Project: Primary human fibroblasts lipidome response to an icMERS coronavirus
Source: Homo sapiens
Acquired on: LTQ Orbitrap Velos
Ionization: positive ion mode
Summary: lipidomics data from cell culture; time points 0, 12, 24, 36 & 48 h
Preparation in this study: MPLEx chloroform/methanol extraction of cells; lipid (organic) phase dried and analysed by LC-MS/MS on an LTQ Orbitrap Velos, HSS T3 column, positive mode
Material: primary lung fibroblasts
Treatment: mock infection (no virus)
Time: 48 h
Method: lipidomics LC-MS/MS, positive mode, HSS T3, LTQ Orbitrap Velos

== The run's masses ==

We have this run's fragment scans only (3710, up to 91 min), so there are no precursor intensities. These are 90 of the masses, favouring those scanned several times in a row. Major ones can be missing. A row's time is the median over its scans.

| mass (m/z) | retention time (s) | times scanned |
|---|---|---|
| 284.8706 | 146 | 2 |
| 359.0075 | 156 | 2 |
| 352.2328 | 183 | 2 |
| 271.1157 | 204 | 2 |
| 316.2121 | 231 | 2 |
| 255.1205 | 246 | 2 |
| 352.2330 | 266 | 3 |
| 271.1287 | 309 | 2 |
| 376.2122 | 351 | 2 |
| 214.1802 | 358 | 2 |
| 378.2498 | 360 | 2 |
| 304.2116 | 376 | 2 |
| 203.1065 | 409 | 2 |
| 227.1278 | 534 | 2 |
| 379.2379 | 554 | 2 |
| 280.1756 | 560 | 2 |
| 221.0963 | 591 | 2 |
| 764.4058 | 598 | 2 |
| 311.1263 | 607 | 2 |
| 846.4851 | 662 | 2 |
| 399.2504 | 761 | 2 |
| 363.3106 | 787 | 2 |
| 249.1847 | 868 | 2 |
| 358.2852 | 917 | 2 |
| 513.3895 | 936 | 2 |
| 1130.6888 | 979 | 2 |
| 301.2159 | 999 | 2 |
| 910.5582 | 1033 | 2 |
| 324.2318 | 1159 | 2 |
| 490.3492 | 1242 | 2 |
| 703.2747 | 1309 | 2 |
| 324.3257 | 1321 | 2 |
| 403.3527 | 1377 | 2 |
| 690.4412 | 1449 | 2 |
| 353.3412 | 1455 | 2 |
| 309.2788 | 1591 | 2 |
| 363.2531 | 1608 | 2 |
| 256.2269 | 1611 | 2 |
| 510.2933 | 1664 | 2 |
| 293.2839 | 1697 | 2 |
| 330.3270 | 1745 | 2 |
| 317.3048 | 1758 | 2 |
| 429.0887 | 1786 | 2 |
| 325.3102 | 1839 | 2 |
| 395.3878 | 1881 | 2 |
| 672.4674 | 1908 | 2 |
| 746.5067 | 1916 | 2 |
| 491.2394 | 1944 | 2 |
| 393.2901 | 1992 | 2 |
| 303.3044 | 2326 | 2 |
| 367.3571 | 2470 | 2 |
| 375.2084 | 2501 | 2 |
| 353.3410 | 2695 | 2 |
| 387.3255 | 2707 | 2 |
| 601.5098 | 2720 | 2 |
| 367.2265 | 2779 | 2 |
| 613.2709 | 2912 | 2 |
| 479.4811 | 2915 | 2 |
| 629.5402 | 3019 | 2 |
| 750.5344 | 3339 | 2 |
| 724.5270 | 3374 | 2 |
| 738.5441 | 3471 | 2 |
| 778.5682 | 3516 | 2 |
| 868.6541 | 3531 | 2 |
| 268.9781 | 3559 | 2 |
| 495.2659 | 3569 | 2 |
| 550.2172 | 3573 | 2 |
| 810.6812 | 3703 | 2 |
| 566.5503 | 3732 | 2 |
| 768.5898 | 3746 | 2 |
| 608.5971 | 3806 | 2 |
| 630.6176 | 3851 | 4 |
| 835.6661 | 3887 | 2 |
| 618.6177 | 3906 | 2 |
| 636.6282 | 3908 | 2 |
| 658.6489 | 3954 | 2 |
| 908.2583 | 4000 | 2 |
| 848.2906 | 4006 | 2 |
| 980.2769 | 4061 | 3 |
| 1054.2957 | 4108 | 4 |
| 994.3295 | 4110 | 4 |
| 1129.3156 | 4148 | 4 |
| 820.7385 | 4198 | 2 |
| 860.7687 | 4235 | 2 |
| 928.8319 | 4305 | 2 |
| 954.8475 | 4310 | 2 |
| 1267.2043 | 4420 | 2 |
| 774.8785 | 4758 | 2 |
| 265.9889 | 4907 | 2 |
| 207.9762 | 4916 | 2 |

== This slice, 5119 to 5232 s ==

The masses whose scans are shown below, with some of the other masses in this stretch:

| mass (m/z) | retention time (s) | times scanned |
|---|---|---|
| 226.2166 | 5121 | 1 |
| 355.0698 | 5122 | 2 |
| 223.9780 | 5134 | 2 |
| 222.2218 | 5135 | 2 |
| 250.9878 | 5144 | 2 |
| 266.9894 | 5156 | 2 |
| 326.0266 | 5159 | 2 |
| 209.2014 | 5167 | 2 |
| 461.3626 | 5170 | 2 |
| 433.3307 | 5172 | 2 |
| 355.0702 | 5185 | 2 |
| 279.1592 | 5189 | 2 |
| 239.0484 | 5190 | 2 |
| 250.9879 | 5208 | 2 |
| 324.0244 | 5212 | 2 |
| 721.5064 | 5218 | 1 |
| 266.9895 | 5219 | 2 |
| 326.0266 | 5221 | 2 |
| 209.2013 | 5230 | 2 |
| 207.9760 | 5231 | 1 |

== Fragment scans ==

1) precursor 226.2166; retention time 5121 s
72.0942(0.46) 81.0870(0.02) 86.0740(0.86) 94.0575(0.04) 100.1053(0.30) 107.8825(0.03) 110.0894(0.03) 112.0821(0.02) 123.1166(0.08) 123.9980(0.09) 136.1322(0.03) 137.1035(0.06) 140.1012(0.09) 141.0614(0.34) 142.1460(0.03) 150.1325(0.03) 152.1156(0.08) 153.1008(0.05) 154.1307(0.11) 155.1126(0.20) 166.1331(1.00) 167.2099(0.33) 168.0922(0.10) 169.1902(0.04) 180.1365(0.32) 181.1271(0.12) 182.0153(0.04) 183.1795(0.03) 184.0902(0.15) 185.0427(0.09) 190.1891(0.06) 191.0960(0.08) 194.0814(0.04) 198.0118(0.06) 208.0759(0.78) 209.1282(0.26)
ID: Fragments with one fitting formula: 123.1166 C9H15+.

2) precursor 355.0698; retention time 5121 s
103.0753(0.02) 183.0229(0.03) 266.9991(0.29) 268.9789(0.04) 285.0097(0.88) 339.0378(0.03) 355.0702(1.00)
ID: Reads as siloxane background ion. (p = 0.95)

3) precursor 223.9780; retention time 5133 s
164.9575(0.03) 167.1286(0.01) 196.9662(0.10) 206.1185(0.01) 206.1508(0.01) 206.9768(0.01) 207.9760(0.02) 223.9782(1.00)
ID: Reads as inorganic or metal-containing ion. (p = 0.80)

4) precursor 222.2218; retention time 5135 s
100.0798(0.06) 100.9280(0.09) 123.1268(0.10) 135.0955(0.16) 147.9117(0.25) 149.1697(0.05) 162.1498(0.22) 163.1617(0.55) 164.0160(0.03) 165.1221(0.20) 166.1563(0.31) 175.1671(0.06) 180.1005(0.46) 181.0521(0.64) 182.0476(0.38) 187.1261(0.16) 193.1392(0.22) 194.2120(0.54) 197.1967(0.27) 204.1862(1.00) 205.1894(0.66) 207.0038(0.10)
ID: Tentative composition C15H28N+. Some main peaks are unassigned, so the spectrum may be mixed.

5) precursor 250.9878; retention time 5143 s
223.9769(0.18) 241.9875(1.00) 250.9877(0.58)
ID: Reads as inorganic or metal-containing ion. A better scan would help confirm this. (p = 0.78)

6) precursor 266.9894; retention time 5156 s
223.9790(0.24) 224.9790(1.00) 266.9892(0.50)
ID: Reads as inorganic or metal-containing ion. (p = 0.80)

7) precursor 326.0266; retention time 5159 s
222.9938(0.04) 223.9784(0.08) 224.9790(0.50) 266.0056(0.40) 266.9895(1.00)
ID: Mass differences fit C2H4O2 to 266.0056. Tentative formulas, best first: C12H12N3O4S2+, score 0.42; C14H7F3NO5+, score 0.33.

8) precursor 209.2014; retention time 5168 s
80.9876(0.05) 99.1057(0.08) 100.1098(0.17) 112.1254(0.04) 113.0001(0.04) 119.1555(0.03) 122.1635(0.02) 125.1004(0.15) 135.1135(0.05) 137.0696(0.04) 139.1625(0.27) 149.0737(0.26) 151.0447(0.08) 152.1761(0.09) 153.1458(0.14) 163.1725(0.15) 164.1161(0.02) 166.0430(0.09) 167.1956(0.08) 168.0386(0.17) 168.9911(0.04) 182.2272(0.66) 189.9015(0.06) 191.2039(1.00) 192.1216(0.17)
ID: Ion formula C13H25N2+; adduct and structure open. A better scan would help confirm this. Some main peaks are unassigned, so the spectrum may be mixed.

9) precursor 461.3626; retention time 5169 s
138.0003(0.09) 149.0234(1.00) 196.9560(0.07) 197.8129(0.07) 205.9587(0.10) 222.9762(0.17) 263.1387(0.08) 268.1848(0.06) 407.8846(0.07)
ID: C29H49O4+; most likely C29H48O4 as [M+H]+. No structure assigned. (p = 0.83). Likely class: Benzene and substituted derivatives.
Annotated peaks: 149.0234 = C8H5O3+
Structure candidates for C29H48O4 [M+H]+, most likely first: 1-O-decyl 2-O-undecyl benzene-1,2-dicarboxylate, CCCCCCCCCCCOC(=O)c1ccccc1C(=O)OCCCCCCCCCC: 15%; 2-henicosoxycarbonylbenzoic acid, CCCCCCCCCCCCCCCCCCCCCOC(=O)c1ccccc1C(=O)O: 5%; 1-O-octyl 2-O-tridecyl benzene-1,2-dicarboxylate, CCCCCCCCCCCCCOC(=O)c1ccccc1C(=O)OCCCCCCCC: 4%; something else: 76%

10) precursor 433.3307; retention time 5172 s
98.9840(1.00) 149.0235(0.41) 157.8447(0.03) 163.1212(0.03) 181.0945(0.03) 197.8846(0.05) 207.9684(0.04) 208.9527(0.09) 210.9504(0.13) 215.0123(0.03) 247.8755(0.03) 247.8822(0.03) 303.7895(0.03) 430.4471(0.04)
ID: Tentative composition C27H45O4+. Some main peaks are unassigned, so the spectrum may be mixed.

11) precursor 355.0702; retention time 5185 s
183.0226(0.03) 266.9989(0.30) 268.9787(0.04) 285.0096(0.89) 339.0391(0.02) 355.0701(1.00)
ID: Reads as siloxane background ion. (p = 0.95)

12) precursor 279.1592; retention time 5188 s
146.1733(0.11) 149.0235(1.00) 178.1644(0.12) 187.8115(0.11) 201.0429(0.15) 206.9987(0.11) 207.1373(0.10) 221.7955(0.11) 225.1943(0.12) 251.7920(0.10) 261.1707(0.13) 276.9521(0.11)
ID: C16H23O4+; most likely C16H22O4 as [M+H]+. No structure assigned.

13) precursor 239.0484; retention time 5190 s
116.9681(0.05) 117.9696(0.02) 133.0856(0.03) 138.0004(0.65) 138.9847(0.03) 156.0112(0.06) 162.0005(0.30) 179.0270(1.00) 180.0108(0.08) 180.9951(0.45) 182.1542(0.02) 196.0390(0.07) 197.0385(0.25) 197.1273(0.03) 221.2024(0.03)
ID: Mass differences fit C2H2O to 197.0385, C2H4O2 to 179.0270. Tentative formulas, best first: C10H11N2O3S+, score 0.76. Top candidate: [M+H]+ of C10H10N2O3S. If C10H11N2O3S+: fragment formulas: 197.0385 C8H9N2O2S+, 180.9951 C8H5O3S+, 180.0108 C8H6NO2S+, 179.0270 C8H7N2OS+, 156.0112 C6H6NO2S+, 138.0004 C6H4NOS+.

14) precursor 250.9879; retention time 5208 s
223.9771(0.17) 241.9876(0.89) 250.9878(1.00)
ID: Reads as inorganic or metal-containing ion. A better scan would help confirm this. (p = 0.78)

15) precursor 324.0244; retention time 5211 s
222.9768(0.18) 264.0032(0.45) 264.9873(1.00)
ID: Mass differences fit C2H4O2 to 264.0032. Tentative formulas, best first: C8H16KNO8P+, score 0.50. Top candidate: [M+K]+ of C8H16NO8P. If C8H16KNO8P+: fragments: 264.9873 C6H11KO7P+, 264.0032 C6H12KNO6P+, 222.9768 C4H9KO6P+.

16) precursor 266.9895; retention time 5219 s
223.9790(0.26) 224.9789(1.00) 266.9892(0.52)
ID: Reads as inorganic or metal-containing ion. (p = 0.80)

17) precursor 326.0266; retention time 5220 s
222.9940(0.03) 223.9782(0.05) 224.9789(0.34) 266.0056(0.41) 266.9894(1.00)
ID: Mass differences fit C2H4O2 to 266.0056. Tentative formulas, best first: C14H7F3NO5+, score 0.31.

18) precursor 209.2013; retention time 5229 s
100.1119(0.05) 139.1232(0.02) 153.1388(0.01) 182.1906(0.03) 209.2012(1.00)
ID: C13H25N2+; most likely C13H24N2 as [M+H]+. No structure assigned. (p = 0.82).
Annotated peaks: 100.1119 = C6H14N+ (C7H11N lost); 139.1232 = C8H15N2+ (C5H10 lost); 153.1388 = C9H17N2+ (C4H8 lost); 182.1906 = C12H24N+ (HCN lost); 209.2012 = precursor

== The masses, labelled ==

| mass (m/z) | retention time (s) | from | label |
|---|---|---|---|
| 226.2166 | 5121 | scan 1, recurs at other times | not assigned (perhaps background, or a peak's tail) |
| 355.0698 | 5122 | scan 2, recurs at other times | probably a siloxane background ion (perhaps background, or a peak's tail) |
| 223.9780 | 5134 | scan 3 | probably an inorganic or metal-containing ion |
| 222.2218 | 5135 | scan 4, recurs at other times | tentatively C15H28N+ (the spectrum may be mixed) (perhaps background, or a peak's tail) |
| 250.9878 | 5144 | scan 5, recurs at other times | probably an inorganic or metal-containing ion (perhaps background, or a peak's tail) |
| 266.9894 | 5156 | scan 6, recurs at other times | probably an inorganic or metal-containing ion (perhaps background, or a peak's tail) |
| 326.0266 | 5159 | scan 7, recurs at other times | not assigned (perhaps background, or a peak's tail) |
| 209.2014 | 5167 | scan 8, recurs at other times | probably C13H25N2+ (the spectrum may be mixed) (perhaps background, or a peak's tail) |
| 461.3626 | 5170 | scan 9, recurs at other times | probably C29H48O4 [M+H]+ (perhaps background, or a peak's tail) |
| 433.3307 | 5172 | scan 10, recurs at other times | tentatively C27H45O4+ (the spectrum may be mixed) (perhaps background, or a peak's tail) |
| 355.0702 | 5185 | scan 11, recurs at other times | probably a siloxane background ion (perhaps background, or a peak's tail) |
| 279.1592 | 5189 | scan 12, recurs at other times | probably C16H22O4 [M+H]+ (perhaps background, or a peak's tail) |
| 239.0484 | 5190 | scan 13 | not assigned |
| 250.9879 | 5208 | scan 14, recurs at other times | probably an inorganic or metal-containing ion (perhaps background, or a peak's tail) |
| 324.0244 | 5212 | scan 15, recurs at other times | not assigned (perhaps background, or a peak's tail) |
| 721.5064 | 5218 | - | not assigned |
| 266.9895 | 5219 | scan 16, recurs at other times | probably an inorganic or metal-containing ion (perhaps background, or a peak's tail) |
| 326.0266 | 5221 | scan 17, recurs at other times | not assigned (perhaps background, or a peak's tail) |
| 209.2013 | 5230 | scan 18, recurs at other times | probably C13H24N2 [M+H]+ (perhaps background, or a peak's tail) |
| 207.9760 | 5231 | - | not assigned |